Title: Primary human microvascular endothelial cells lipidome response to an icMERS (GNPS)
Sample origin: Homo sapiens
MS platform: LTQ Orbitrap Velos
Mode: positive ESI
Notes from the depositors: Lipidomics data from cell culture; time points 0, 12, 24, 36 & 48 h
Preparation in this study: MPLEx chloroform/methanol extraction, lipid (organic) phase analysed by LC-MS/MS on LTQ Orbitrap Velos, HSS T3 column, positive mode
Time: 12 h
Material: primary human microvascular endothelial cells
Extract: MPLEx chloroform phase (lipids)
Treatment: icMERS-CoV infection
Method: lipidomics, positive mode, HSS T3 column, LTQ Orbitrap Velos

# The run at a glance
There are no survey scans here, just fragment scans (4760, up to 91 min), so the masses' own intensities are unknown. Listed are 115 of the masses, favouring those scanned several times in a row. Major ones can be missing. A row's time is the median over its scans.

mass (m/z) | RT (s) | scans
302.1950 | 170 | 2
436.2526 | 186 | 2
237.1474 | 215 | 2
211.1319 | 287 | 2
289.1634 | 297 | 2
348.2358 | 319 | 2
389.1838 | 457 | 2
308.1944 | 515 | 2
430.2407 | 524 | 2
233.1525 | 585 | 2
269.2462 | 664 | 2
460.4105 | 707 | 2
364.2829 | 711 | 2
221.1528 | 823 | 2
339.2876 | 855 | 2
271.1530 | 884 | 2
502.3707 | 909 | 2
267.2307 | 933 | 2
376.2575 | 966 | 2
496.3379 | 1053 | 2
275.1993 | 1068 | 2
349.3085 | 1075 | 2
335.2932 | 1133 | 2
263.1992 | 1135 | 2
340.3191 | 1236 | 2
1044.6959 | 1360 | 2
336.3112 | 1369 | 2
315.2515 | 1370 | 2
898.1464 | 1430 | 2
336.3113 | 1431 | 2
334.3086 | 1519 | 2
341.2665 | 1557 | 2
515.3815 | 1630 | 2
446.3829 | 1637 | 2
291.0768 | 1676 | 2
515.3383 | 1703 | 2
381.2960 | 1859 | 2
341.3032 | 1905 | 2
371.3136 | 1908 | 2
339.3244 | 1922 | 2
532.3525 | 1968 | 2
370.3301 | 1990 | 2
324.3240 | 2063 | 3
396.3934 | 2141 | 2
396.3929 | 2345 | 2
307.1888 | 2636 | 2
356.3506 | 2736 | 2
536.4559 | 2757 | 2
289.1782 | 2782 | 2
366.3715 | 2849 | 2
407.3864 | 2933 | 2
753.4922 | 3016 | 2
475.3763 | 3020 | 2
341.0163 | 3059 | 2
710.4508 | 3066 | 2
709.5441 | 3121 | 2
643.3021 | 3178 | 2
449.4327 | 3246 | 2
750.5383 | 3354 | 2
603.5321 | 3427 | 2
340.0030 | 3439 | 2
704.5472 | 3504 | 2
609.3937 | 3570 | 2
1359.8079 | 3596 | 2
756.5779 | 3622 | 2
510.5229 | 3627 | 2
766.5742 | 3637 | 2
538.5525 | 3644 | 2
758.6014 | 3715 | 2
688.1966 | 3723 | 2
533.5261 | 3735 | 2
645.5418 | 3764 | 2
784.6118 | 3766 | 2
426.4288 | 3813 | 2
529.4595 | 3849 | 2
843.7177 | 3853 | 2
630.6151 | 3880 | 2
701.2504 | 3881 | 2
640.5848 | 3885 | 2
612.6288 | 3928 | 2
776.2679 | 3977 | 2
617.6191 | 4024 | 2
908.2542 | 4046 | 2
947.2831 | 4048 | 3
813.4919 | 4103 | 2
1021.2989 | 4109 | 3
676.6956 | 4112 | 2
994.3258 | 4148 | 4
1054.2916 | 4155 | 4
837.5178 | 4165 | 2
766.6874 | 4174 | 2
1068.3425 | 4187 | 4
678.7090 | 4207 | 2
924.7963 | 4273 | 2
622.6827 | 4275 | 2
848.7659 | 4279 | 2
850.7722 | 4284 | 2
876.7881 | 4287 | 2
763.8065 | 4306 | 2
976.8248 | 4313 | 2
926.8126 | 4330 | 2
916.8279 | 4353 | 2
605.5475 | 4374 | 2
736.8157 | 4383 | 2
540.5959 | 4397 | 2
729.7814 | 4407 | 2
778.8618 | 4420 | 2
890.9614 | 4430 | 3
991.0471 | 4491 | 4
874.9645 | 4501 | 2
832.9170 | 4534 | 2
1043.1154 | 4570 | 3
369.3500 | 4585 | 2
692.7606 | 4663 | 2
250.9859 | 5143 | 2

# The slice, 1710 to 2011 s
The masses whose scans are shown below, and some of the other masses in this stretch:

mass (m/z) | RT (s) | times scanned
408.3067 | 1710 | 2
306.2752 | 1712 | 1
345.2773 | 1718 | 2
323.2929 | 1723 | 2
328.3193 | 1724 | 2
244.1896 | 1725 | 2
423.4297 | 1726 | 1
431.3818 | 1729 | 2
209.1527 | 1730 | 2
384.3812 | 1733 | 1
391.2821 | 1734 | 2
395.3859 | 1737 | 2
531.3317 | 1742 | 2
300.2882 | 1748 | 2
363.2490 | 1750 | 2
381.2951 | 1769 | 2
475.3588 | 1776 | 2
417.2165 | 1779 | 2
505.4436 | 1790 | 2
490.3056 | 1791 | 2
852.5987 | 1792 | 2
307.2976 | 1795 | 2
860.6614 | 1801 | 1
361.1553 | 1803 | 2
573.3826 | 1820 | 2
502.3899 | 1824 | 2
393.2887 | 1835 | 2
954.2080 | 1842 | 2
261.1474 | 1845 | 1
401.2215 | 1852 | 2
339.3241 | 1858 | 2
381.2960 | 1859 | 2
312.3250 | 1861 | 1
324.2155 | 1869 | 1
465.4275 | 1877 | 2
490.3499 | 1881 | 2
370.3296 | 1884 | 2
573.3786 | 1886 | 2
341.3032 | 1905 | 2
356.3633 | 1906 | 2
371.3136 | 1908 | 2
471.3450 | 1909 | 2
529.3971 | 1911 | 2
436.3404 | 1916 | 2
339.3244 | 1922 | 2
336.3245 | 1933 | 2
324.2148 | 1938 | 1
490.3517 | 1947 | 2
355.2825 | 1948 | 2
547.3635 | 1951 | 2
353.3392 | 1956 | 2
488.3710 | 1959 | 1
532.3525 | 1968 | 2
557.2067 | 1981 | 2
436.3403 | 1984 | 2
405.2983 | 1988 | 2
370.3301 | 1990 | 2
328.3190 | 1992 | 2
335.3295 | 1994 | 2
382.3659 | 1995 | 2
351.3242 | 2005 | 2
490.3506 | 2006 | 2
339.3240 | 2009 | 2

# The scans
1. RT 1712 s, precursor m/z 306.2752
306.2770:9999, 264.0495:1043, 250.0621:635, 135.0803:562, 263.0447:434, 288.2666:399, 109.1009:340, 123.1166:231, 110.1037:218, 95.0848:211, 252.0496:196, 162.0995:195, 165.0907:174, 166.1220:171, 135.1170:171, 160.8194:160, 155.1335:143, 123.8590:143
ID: Fragments with one fitting formula: 95.0848 C7H11+. Formula: undetermined. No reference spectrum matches.

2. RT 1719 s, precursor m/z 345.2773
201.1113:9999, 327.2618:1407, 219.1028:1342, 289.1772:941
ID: Ion formula probably C23H37O2+.

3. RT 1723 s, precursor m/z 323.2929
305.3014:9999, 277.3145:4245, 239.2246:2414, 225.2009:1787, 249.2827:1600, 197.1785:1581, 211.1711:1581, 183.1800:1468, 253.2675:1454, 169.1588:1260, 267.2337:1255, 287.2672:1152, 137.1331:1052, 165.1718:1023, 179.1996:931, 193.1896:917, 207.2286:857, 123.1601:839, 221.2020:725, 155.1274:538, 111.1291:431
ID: Ion formula C21H39O2+; adduct and structure open. This scan alone may not settle the call. Some main peaks are unassigned, so the spectrum may be mixed.

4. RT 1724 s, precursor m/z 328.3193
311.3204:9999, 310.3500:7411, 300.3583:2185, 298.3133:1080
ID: Ion formula C20H42NO2+; adduct and structure open.

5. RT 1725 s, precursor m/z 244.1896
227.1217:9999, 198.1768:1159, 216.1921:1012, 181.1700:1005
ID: Ion formula C13H26NO3+; adduct and structure open. This scan alone may not settle the call. Some main peaks are unassigned, so the spectrum may be mixed.

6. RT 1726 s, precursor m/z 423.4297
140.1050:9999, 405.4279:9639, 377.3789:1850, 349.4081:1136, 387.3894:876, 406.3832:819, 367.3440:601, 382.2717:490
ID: Ion formula probably C27H55N2O+. This scan alone may not settle the call.

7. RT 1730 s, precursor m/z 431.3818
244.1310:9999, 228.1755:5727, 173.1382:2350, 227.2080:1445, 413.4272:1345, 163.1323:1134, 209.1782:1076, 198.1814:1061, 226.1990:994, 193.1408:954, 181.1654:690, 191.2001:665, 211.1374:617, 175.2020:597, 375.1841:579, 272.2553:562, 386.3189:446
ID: Fragments with one fitting formula: 173.1382 C7H17N4O+, 163.1323 C8H19O3+. Formula: undetermined. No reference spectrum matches.

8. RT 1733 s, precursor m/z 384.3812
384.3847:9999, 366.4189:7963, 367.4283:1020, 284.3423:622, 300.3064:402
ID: Ion formula probably C24H50NO2+. This scan alone may not settle the call.

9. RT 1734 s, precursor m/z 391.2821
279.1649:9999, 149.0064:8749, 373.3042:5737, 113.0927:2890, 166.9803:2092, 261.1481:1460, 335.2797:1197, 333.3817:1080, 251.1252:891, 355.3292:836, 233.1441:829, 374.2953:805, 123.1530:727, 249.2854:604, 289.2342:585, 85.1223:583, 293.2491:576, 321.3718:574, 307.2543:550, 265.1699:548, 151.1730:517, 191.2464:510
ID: Ion formula probably C24H39O4+. This scan alone may not settle the call. Some main peaks are unassigned, so the spectrum may be mixed.

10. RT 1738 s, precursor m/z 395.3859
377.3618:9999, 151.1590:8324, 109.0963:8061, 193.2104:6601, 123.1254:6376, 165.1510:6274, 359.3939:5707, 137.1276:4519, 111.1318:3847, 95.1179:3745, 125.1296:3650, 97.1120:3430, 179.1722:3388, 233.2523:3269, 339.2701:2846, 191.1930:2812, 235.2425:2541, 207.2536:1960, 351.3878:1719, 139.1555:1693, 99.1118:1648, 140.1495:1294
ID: Ion formula C26H51O2+; adduct and structure open. This scan alone may not settle the call. Some main peaks are unassigned, so the spectrum may be mixed.

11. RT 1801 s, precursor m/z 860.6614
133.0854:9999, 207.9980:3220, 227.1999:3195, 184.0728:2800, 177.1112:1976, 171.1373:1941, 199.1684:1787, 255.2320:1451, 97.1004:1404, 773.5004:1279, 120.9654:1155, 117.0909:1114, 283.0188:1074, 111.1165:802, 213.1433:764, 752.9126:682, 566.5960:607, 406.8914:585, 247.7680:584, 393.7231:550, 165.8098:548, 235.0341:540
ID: Fragments with one fitting formula: 117.0909 C6H13O2+, 111.1165 C8H15+, 97.1004 C7H13+. Formula: undetermined. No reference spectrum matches.

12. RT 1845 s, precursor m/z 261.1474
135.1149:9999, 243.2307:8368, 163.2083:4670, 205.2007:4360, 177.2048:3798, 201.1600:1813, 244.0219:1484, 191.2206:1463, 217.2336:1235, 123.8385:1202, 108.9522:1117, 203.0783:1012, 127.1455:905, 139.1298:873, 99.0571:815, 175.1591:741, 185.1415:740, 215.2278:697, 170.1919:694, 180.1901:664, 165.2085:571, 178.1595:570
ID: Ion formula probably C16H21O3+. This scan alone may not settle the call. Some main peaks are unassigned, so the spectrum may be mixed.

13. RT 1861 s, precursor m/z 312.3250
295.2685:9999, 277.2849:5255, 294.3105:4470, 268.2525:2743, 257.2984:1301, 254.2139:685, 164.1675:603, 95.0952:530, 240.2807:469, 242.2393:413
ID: Ion formula probably C20H42NO+.

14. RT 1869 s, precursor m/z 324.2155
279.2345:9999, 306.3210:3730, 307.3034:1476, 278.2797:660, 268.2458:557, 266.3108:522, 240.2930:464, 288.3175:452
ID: Ion formula probably C18H30NO4+.

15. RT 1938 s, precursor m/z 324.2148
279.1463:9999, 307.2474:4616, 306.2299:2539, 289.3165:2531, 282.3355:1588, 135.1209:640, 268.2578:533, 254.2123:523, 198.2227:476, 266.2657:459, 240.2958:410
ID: Ion formula probably C18H30NO4+.

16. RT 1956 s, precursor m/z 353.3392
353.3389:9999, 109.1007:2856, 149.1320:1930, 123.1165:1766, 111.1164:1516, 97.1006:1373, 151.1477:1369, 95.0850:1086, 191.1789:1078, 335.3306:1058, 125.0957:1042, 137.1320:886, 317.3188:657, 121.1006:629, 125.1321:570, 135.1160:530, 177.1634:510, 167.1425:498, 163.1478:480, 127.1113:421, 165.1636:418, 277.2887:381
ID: Likely formula C23H44O2 ([M+H]+, ion C23H45O2+). (p = 0.91).
Assigned peaks: 95.0850 = C7H11+ | 97.1006 = C7H13+ | 109.1007 = C8H13+ | 111.1164 = C8H15+ | 121.1006 = C9H13+ | 123.1165 = C9H15+ | 125.0957 = C8H13O+ | 125.1321 = C9H17+ | 127.1113 = C8H15O+ | 135.1160 = C10H15+ | 137.1320 = C10H17+ | 149.1320 = C11H17+ | 151.1477 = C11H19+ | 163.1478 = C12H19+ | 165.1636 = C12H21+ | 167.1425 = C11H19O+ | 177.1634 = C13H21+ | 191.1789 = C14H23+ | 277.2887 = C20H37+ loss of C3H8O2 | 317.3188 = C23H41+ loss of 2 H2O | 335.3306 = C23H43O+ loss of H2O | 353.3389 = precursor

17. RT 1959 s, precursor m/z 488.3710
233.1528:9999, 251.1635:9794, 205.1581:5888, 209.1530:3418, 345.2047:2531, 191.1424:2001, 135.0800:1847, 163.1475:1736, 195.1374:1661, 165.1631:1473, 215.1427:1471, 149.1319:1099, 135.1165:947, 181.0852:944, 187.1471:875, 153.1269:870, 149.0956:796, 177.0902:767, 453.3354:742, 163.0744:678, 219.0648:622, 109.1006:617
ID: Ion formula C30H50NO4+; adduct and structure open. (p = 0.99).
Assigned peaks: 109.1006 = C8H13+ | 135.0800 = C9H11O+ | 135.1165 = C10H15+ | 149.0956 = C10H13O+ | 149.1319 = C11H17+ | 153.1269 = C10H17O+ | 163.0744 = C10H11O2+ | 163.1475 = C12H19+ | 165.1631 = C12H21+ | 177.0902 = C11H13O2+ | 181.0852 = C10H13O3+ | 187.1471 = C14H19+ | 191.1424 = C13H19O+ | 195.1374 = C12H19O2+ | 205.1581 = C14H21O+ | 209.1530 = C13H21O2+ | 215.1427 = C15H19O+ | 219.0648 = C12H11O4+ | 233.1528 = C15H21O2+ | 251.1635 = C15H23O3+ | 345.2047 = C21H29O4+ | 453.3354 = C30H45O3+ loss of H2O + NH3

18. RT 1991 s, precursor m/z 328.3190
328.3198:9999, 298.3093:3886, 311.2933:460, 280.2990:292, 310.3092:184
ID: Ion formula C20H42NO2+; adduct and structure open. (p = 1.00).
Assigned peaks: 280.2990 = C19H38N+ loss of CH4O2 | 298.3093 = C19H40NO+ loss of CH2O | 310.3092 = C20H40NO+ loss of H2O | 311.2933 = C20H39O2+ loss of NH3 | 328.3198 = precursor

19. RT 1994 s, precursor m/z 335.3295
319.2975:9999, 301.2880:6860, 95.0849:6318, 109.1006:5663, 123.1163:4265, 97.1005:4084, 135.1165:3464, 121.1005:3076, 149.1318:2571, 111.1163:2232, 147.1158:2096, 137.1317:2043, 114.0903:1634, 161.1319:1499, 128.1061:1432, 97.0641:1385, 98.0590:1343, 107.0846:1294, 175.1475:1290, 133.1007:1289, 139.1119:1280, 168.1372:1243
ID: Ion formula probably C23H43O+. This scan alone may not settle the call. (p = 0.52).
Assigned peaks: 95.0849 = C7H11+ | 97.0641 = C6H9O+ | 97.1005 = C7H13+ | 107.0846 = C8H11+ | 109.1006 = C8H13+ | 111.1163 = C8H15+ | 121.1005 = C9H13+ | 123.1163 = C9H15+ | 133.1007 = C10H13+ | 135.1165 = C10H15+ | 137.1317 = C10H17+ | 139.1119 = C9H15O+ | 147.1158 = C11H15+ | 149.1318 = C11H17+ | 161.1319 = C12H17+ | 175.1475 = C13H19+ | 301.2880 = C22H37+ | 319.2975 = C22H39O+ loss of CH4

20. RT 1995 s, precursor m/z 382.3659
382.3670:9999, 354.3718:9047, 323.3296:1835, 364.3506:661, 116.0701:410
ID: Likely formula C24H47NO2 ([M+H]+, ion C24H48NO2+). (p = 0.76).
Assigned peaks: 116.0701 = C5H10NO2+ | 323.3296 = C22H43O+ loss of C2H5NO | 354.3718 = C23H48NO+ loss of CO | 382.3670 = precursor

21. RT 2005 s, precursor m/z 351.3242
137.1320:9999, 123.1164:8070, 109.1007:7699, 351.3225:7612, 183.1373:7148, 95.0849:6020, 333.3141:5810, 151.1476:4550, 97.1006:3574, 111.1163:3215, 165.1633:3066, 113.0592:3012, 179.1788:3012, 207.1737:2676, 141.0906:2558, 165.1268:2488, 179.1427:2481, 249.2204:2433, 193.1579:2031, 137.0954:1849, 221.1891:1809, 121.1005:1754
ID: Ion formula C23H43O2+; adduct and structure open. (p = 0.98).
Assigned peaks: 95.0849 = C7H11+ | 97.1006 = C7H13+ | 109.1007 = C8H13+ | 111.1163 = C8H15+ | 113.0592 = C6H9O2+ | 121.1005 = C9H13+ | 123.1164 = C9H15+ | 137.0954 = C9H13O+ | 137.1320 = C10H17+ | 141.0906 = C8H13O2+ | 151.1476 = C11H19+ | 165.1268 = C11H17O+ | 165.1633 = C12H21+ | 179.1427 = C12H19O+ | 179.1788 = C13H23+ | 183.1373 = C11H19O2+ | 193.1579 = C13H21O+ | 207.1737 = C14H23O+ | 221.1891 = C15H25O+ | 249.2204 = C17H29O+ | 333.3141 = C23H41O+ loss of H2O | 351.3225 = precursor

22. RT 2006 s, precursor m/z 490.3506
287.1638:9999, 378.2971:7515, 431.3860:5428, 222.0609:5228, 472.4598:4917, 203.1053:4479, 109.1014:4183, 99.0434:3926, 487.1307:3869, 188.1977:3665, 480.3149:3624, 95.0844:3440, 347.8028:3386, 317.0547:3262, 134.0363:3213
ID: Ion formula probably C29H48NO5+. (p = 0.72).
Assigned peaks: 95.0844 = C7H11+ | 99.0434 = C5H7O2+ | 109.1014 = C8H13+ | 134.0363 = C8H6O2+• | 203.1053 = C13H15O2+ | 287.1638 = C18H23O3+ | 378.2971 = C23H40NO3+

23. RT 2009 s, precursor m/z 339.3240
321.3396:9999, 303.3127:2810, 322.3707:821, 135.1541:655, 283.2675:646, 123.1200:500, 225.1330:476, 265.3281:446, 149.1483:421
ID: Ion formula C22H43O2+; adduct and structure open. This scan alone may not settle the call. Some main peaks are unassigned, so the spectrum may be mixed.

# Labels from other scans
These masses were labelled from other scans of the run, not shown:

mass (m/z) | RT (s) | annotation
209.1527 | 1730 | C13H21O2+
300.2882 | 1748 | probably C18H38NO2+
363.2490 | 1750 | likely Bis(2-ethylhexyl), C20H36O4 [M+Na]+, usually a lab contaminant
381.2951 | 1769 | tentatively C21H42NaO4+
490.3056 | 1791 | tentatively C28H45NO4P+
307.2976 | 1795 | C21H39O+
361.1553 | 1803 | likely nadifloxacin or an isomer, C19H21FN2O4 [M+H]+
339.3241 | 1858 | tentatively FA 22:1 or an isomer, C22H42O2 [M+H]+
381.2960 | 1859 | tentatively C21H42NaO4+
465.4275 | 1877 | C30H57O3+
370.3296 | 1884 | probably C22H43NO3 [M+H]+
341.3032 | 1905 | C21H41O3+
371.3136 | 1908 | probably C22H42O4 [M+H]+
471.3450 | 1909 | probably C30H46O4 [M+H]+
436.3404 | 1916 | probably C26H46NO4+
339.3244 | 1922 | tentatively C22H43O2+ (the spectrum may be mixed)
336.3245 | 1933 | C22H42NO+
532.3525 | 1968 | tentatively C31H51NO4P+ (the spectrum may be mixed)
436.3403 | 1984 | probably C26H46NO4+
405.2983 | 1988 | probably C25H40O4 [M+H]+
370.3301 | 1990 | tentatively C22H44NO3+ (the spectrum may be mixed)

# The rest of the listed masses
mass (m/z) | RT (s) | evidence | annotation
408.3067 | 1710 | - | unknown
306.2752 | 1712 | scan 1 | unknown
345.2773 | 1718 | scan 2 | tentatively C23H37O2+
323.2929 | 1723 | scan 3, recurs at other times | probably C21H39O2+ (the spectrum may be mixed) (perhaps background, or a peak's tail)
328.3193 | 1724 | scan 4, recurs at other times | probably C20H42NO2+ (perhaps background, or a peak's tail)
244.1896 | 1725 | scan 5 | probably C13H26NO3+ (the spectrum may be mixed)
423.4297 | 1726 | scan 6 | tentatively C27H55N2O+
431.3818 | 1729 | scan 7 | unknown
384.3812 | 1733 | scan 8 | tentatively C24H50NO2+
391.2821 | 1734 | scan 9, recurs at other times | tentatively C24H39O4+ (the spectrum may be mixed) (perhaps background, or a peak's tail)
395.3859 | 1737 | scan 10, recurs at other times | probably C26H51O2+ (the spectrum may be mixed) (perhaps background, or a peak's tail)
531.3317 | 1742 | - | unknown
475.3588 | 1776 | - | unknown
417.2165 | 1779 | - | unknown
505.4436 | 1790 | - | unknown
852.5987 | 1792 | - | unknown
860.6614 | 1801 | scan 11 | unknown
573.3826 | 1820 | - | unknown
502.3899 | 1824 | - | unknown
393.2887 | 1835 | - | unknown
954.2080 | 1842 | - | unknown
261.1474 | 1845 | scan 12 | tentatively C16H21O3+ (the spectrum may be mixed)
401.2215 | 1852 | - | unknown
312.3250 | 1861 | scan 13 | tentatively C20H42NO+
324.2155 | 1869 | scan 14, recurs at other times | tentatively C18H30NO4+ (perhaps background, or a peak's tail)
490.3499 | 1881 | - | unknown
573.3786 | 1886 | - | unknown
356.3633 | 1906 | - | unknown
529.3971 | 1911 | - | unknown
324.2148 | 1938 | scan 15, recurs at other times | tentatively C18H30NO4+ (perhaps background, or a peak's tail)
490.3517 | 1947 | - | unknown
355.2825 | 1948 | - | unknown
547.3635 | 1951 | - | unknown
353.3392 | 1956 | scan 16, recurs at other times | probably C23H44O2 [M+H]+ (perhaps background, or a peak's tail)
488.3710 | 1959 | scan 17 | C30H50NO4+
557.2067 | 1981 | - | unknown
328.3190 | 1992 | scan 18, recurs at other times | C20H42NO2+ (perhaps background, or a peak's tail)
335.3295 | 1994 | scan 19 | tentatively C23H43O+
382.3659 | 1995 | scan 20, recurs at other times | probably C24H47NO2 [M+H]+ (perhaps background, or a peak's tail)
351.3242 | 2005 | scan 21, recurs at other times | C23H43O2+ (perhaps background, or a peak's tail)
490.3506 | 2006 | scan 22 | tentatively C29H48NO5+
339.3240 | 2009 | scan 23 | probably C22H43O2+ (the spectrum may be mixed)